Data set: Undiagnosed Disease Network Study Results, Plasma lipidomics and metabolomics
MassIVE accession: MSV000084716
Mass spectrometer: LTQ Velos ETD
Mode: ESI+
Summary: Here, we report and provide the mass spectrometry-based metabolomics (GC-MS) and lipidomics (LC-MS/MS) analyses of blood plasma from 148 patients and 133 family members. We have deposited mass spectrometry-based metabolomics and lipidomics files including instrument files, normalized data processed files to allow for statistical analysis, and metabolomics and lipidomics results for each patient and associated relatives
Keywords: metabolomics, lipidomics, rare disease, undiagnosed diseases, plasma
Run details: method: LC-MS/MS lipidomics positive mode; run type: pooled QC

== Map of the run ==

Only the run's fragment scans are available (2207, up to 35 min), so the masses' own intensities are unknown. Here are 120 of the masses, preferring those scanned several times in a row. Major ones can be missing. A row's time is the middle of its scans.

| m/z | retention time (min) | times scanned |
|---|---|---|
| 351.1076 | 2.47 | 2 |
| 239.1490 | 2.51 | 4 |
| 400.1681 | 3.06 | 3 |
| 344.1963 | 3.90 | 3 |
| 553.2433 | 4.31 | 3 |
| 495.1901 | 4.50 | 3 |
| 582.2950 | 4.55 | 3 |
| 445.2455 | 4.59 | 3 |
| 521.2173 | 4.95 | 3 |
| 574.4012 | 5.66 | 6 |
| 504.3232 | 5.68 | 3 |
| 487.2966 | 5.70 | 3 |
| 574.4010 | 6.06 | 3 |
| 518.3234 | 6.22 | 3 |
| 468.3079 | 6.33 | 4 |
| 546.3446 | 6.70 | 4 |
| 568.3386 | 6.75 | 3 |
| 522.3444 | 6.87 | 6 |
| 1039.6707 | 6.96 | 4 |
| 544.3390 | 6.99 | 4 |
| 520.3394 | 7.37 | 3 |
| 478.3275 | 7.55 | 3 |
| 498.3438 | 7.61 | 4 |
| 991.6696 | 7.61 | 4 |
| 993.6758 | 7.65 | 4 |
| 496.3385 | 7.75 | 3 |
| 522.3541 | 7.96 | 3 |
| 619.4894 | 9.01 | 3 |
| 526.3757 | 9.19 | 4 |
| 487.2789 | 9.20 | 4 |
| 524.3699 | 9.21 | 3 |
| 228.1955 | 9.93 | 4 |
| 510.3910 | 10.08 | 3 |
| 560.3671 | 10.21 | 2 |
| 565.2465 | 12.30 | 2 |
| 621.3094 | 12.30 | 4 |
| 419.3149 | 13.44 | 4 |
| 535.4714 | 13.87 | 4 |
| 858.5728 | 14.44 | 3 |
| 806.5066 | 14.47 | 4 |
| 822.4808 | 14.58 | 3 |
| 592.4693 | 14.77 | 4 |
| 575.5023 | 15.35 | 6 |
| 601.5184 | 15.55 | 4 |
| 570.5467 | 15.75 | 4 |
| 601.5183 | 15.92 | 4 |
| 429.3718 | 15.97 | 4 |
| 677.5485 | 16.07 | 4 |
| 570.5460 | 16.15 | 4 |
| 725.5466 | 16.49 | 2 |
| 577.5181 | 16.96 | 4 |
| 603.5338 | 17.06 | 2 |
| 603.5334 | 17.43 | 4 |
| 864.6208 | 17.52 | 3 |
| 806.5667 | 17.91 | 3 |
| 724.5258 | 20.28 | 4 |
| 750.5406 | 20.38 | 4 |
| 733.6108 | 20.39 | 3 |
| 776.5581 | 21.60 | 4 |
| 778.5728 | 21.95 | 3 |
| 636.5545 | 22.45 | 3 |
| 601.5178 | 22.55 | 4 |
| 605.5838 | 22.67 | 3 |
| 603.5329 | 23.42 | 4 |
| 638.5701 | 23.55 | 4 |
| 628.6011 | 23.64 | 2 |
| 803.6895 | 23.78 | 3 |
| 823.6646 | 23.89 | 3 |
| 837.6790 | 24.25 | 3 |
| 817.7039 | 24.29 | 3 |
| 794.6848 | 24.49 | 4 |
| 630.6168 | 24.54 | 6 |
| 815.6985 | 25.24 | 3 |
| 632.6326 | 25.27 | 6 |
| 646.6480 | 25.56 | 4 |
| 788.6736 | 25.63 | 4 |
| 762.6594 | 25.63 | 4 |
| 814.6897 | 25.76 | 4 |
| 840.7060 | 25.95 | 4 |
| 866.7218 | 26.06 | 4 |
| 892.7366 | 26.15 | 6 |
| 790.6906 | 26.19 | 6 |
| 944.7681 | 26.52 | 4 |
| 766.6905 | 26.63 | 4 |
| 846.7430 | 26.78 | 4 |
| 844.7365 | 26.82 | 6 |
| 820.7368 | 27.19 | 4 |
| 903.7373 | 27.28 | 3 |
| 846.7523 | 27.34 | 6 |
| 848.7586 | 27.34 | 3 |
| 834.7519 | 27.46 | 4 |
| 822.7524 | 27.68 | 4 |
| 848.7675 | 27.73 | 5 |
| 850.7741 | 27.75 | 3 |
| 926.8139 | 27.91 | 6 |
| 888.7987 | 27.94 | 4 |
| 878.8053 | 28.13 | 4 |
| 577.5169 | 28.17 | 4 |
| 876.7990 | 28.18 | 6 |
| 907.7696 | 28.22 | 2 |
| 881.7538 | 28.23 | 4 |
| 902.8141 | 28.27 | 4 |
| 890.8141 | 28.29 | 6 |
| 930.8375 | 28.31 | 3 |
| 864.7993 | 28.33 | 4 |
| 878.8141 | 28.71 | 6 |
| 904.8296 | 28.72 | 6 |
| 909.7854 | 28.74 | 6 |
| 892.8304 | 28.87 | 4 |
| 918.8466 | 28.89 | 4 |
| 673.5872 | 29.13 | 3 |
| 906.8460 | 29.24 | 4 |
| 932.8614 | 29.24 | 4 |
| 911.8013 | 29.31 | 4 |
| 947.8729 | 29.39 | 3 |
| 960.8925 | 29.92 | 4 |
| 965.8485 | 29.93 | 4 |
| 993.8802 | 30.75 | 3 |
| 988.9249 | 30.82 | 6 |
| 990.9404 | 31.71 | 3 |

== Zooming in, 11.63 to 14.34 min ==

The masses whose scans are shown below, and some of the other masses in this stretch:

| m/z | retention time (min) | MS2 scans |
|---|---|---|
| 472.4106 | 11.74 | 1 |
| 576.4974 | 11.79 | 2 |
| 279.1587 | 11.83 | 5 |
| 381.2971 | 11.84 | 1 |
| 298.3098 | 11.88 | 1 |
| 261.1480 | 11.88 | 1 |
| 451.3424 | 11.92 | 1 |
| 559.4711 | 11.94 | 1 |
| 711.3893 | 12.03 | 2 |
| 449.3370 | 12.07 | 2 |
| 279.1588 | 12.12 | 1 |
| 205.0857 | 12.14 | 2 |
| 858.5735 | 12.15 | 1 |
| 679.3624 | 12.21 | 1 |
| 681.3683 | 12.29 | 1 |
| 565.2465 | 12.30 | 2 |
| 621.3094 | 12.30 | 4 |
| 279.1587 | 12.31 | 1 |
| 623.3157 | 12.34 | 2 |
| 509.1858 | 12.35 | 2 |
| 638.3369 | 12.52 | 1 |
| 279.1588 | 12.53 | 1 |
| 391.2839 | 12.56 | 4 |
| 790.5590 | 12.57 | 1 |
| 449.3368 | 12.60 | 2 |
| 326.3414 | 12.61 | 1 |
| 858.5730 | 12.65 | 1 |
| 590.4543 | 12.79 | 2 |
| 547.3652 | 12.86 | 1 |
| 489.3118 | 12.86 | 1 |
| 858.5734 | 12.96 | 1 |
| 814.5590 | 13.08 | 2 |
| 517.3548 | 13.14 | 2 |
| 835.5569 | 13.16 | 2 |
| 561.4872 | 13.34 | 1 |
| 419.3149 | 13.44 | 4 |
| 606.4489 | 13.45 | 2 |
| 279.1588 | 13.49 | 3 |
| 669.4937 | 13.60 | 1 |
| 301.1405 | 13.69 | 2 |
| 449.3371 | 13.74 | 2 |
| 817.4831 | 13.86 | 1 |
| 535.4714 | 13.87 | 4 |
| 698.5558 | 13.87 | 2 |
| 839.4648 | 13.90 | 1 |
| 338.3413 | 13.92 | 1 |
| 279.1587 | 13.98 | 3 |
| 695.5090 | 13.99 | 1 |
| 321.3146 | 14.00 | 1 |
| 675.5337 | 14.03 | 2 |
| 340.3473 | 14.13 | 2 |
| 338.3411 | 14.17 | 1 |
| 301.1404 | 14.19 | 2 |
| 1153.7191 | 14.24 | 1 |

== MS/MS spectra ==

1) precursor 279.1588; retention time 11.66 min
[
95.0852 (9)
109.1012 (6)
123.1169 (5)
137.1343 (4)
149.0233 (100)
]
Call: Tentatively Dibutyl phthalate, CCCCOC(=O)c1ccccc1C(=O)OCCCC or a related isomer (C16H22O4, [M+H]+). Likely class: Benzene and substituted derivatives.
Annotated peaks:
- 95.0852: C7H11+
- 109.1012: C8H13+
- 123.1169: C9H15+
- 149.0233: C8H5O3+

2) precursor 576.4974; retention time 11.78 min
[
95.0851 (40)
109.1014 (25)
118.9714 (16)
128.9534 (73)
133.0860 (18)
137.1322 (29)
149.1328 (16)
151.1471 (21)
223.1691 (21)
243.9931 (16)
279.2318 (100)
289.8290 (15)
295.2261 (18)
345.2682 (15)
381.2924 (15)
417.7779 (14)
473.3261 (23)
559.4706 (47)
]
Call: Ion formula probably C36H66NO4+.
Annotated peaks:
- 95.0851: C7H11+
- 109.1014: C8H13+
- 137.1322: C10H17+
- 149.1328: C11H17+
- 151.1471: C11H19+
- 223.1691: C14H23O2+
- 279.2318: C18H31O2+
- 295.2261: C18H31O3+
- 559.4706: C36H63O4+

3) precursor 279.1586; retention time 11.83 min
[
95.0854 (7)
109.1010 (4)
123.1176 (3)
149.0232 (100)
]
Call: Tentatively Dibutyl phthalate, CCCCOC(=O)c1ccccc1C(=O)OCCCC or a related isomer (C16H22O4, [M+H]+).
Annotated peaks:
- 95.0854: C7H11+
- 109.1010: C8H13+
- 149.0232: C8H5O3+

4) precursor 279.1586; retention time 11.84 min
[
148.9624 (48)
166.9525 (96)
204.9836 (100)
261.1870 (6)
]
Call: Composition C16H23O4+; not identified further. A better scan would help confirm this. Much of the strong signal is not assigned to this ion.

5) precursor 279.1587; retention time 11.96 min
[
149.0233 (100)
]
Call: C16H23O4+; most likely C16H22O4 as [M+H]+. No structure assigned. Likely class: Benzene and substituted derivatives.
Annotated peaks:
- 149.0233: C8H5O3+

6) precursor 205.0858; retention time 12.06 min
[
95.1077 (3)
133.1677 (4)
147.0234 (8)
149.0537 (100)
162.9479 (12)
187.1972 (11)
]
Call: Ion formula probably C12H13O3+. A better scan would help confirm this. Much of the strong signal is not assigned to this ion.

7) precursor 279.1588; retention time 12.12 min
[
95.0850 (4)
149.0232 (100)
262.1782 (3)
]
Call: Tentatively Dibutyl phthalate, CCCCOC(=O)c1ccccc1C(=O)OCCCC or a related isomer (C16H22O4, [M+H]+). Likely class: Benzene and substituted derivatives.
Annotated peaks:
- 95.0850: C7H11+
- 149.0232: C8H5O3+

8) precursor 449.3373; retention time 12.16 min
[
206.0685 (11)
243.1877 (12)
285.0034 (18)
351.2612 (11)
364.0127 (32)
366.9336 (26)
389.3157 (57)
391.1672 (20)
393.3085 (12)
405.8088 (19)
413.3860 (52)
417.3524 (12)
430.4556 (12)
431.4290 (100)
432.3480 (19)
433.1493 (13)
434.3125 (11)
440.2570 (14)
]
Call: Ion formula probably C26H45N2O4+. A better scan would help confirm this. Much of the strong signal is not assigned to this ion.

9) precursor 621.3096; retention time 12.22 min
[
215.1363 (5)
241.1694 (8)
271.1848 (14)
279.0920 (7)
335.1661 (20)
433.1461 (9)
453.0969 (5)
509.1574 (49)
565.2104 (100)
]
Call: Composition C33H51O7P2+; not identified further. A better scan would help confirm this. Much of the strong signal is not assigned to this ion.

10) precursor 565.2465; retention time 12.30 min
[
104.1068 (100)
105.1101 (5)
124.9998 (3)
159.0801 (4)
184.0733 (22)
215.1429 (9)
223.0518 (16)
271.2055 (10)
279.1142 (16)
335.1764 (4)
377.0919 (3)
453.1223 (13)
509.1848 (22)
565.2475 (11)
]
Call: Mass differences fit C4H8 to 509.1848. Fragments with one fitting formula: 104.1068 C5H14NO+. Commonly read as 104.1068 (choline), though other structures fit.

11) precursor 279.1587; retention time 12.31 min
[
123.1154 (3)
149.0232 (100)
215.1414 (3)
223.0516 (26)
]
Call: Tentatively Dibutyl phthalate, CCCCOC(=O)c1ccccc1C(=O)OCCCC or a related isomer (C16H22O4, [M+H]+). Likely class: Benzene and substituted derivatives.
Annotated peaks:
- 149.0232: C8H5O3+

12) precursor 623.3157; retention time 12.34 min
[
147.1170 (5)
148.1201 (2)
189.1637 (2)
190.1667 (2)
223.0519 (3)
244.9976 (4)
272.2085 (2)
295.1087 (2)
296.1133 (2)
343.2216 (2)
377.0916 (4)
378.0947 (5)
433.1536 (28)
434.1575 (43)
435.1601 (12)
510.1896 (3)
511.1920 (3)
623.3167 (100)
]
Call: Ion formula probably C33H51O7P2+. What was isolated is the M+2 isotope of that ion.

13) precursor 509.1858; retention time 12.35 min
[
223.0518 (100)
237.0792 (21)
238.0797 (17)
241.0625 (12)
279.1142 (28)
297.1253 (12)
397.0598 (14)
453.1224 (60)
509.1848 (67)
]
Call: Reads as metal adduct ion.

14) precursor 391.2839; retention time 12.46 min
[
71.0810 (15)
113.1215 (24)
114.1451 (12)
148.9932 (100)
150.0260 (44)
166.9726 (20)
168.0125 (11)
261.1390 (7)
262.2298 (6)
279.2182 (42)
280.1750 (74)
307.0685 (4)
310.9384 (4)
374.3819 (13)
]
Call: Ion formula probably C24H39O4+. A better scan would help confirm this. Much of the strong signal is not assigned to this ion.

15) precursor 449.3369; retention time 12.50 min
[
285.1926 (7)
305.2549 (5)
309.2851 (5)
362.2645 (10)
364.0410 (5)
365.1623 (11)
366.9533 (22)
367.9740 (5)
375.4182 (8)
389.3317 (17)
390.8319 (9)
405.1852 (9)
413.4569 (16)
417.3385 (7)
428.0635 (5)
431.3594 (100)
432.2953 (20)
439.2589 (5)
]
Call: Ion formula probably C26H45N2O4+. A better scan would help confirm this. Much of the strong signal is not assigned to this ion.

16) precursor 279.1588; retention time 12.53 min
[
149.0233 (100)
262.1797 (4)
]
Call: C16H23O4+; most likely C16H22O4 as [M+H]+. No structure assigned. Likely class: Benzene and substituted derivatives.
Annotated peaks:
- 149.0233: C8H5O3+

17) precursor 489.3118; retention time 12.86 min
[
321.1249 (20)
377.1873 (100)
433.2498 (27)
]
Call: C29H46O4P+; most likely C29H45O4P as [M+H]+. No structure assigned.
Possible structures for C29H45O4P [M+H]+ (probability):
- bis(2,4-ditert-butylphenyl) methyl phosphate, COP(=O)(Oc1ccc(C(C)(C)C)cc1C(C)(C)C)Oc1ccc(C(C)(C)C)cc1C(C)(C)C, p=0.37
- not listed, p=0.63
Annotated peaks:
- 321.1249: C17H22O4P+
- 377.1873: C21H30O4P+
- 433.2498: C25H38O4P+

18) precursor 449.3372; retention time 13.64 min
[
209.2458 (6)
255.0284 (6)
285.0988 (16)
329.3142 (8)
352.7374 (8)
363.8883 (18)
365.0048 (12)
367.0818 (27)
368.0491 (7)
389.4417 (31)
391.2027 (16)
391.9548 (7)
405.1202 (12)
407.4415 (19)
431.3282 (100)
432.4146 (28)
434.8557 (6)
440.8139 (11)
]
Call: Ion formula probably C26H45N2O4+. A better scan would help confirm this. Much of the strong signal is not assigned to this ion.

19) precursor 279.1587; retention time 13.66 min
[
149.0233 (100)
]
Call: C16H23O4+; most likely C16H22O4 as [M+H]+. No structure assigned.
Possible structures for C16H22O4 [M+H]+ (probability):
- Dibutyl phthalate, CCCCOC(=O)c1ccccc1C(=O)OCCCC, p=0.29
- Diisobutyl phthalate, CC(C)COC(=O)c1ccccc1C(=O)OCC(C)C, p=0.09
- Octyl hydrogen phthalate, CCCCCCCCOC(=O)c1ccccc1C(=O)O, p=0.06
- not listed, p=0.56
Annotated peaks:
- 149.0233: C8H5O3+

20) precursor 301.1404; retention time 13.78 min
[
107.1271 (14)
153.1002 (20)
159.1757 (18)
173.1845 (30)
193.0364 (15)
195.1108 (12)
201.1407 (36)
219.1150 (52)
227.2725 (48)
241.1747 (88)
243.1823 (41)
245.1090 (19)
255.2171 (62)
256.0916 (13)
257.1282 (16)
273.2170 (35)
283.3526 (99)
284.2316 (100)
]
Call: Ion formula probably C16H22NaO4+. A better scan would help confirm this. Much of the strong signal is not assigned to this ion.

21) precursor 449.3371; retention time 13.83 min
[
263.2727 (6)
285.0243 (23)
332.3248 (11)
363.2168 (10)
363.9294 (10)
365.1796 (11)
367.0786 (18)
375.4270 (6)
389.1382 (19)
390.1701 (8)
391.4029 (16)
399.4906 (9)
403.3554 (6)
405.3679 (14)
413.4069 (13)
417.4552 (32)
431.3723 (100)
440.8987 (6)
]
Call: Ion formula probably C26H45N2O4+. A better scan would help confirm this. Much of the strong signal is not assigned to this ion.

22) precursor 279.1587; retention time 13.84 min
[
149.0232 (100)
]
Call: C16H23O4+; most likely C16H22O4 as [M+H]+. No structure assigned.
Possible structures for C16H22O4 [M+H]+ (probability):
- Dibutyl phthalate, CCCCOC(=O)c1ccccc1C(=O)OCCCC, p=0.27
- Diisobutyl phthalate, CC(C)COC(=O)c1ccccc1C(=O)OCC(C)C, p=0.08
- Octyl hydrogen phthalate, CCCCCCCCOC(=O)c1ccccc1C(=O)O, p=0.07
- not listed, p=0.58
Annotated peaks:
- 149.0232: C8H5O3+

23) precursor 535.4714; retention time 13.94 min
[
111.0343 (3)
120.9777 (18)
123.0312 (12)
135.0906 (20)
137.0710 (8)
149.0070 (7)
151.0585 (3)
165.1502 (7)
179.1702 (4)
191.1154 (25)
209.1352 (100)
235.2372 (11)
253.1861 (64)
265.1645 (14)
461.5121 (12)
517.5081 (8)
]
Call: Composition C34H63O4+; not identified further. A better scan would help confirm this. Much of the strong signal is not assigned to this ion.

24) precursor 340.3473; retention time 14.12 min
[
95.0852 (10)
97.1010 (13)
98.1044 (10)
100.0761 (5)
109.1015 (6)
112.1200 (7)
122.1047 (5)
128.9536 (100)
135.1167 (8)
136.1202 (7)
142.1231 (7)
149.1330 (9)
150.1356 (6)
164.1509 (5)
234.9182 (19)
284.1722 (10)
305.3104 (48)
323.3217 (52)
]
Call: Ion formula probably C22H44NO+. What was isolated is the M+2 isotope of that ion.

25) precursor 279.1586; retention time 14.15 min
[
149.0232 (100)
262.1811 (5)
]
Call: C16H23O4+; most likely C16H22O4 as [M+H]+. No structure assigned. Likely class: Benzene and substituted derivatives.
Possible structures for C16H22O4 [M+H]+ (probability):
- Dibutyl phthalate, CCCCOC(=O)c1ccccc1C(=O)OCCCC, p=0.29
- Diisobutyl phthalate, CC(C)COC(=O)c1ccccc1C(=O)OCC(C)C, p=0.08
- Octyl hydrogen phthalate, CCCCCCCCOC(=O)c1ccccc1C(=O)O, p=0.07
- 2-Methyl butyl propyl phthalate, CCCOC(=O)c1ccccc1C(=O)OCC(C)CC, p=0.03
- not listed, p=0.53
Annotated peaks:
- 149.0232: C8H5O3+

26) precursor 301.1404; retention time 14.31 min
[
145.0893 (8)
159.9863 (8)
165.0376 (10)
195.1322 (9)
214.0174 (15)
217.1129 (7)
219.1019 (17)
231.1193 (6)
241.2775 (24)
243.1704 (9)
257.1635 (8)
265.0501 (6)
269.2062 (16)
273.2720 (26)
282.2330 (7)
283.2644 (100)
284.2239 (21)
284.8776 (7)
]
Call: Composition C16H22NaO4+; not identified further. Another ion of the same compound would help confirm this. Much of the strong signal is not assigned to this ion.

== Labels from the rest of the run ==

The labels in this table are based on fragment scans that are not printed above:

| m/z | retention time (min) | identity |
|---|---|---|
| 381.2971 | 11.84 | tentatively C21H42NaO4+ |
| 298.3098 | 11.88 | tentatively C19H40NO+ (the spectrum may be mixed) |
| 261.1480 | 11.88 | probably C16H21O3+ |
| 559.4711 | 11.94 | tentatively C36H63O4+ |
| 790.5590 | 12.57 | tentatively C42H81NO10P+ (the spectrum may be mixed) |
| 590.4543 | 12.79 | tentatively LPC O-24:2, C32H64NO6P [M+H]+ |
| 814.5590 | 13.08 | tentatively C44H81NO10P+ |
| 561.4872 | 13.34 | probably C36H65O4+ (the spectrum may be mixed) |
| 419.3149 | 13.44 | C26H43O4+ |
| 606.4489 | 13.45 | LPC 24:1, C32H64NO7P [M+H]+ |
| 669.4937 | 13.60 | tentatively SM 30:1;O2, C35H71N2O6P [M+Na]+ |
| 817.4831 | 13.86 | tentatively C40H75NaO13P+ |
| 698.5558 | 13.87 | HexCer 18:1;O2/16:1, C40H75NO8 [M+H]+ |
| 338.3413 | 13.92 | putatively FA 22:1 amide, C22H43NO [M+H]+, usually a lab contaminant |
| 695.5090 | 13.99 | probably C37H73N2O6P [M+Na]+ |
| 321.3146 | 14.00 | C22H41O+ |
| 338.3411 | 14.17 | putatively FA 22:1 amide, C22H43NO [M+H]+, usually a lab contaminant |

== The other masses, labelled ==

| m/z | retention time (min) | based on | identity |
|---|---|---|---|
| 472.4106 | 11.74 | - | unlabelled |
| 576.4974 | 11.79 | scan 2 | tentatively C36H66NO4+ |
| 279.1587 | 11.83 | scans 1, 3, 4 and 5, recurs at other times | tentatively Dibutyl phthalate or an isomer, C16H22O4 [M+H]+, usually a lab contaminant (perhaps background, or a peak's tail) |
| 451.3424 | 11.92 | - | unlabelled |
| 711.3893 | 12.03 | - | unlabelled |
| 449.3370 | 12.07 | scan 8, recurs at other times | tentatively C26H45N2O4+ (the spectrum may be mixed) (perhaps background, or a peak's tail) |
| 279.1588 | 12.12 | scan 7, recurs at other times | tentatively Dibutyl phthalate or an isomer, C16H22O4 [M+H]+, usually a lab contaminant (perhaps background, or a peak's tail) |
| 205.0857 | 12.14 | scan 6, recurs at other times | tentatively C12H13O3+ (the spectrum may be mixed) (perhaps background, or a peak's tail) |
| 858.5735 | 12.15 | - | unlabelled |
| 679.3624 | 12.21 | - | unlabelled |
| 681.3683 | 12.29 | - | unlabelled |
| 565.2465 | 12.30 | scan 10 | unlabelled |
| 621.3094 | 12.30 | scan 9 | probably C33H51O7P2+ (the spectrum may be mixed) |
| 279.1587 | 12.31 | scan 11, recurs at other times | tentatively Dibutyl phthalate or an isomer, C16H22O4 [M+H]+, usually a lab contaminant (perhaps background, or a peak's tail) |
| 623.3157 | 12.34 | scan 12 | perhaps an isotope peak of C33H51O7P2+ |
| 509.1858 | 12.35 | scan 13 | probably a metal adduct ion |
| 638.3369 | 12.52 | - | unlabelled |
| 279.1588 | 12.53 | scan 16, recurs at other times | probably C16H22O4 [M+H]+ (perhaps background, or a peak's tail) |
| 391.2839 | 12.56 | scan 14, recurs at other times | tentatively C24H39O4+ (the spectrum may be mixed) (perhaps background, or a peak's tail) |
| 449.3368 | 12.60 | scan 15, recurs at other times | tentatively C26H45N2O4+ (the spectrum may be mixed) (perhaps background, or a peak's tail) |
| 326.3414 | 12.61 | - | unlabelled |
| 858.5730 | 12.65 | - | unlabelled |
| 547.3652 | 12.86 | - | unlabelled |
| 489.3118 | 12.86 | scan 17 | probably C29H45O4P [M+H]+ |
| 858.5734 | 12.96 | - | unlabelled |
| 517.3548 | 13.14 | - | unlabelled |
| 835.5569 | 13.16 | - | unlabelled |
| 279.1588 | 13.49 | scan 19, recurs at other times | probably C16H22O4 [M+H]+ (perhaps background, or a peak's tail) |
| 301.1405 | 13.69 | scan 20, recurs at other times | tentatively C16H22NaO4+ (the spectrum may be mixed) (perhaps background, or a peak's tail) |
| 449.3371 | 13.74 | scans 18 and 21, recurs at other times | tentatively C26H45N2O4+ (the spectrum may be mixed) (perhaps background, or a peak's tail) |
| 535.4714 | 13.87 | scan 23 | probably C34H63O4+ (the spectrum may be mixed) |
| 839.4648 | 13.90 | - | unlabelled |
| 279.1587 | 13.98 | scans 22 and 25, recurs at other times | probably C16H22O4 [M+H]+ (perhaps background, or a peak's tail) |
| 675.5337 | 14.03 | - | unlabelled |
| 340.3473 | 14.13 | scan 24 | perhaps an isotope peak of C22H44NO+ |
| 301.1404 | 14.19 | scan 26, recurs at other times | probably C16H22NaO4+ (the spectrum may be mixed) (perhaps background, or a peak's tail) |
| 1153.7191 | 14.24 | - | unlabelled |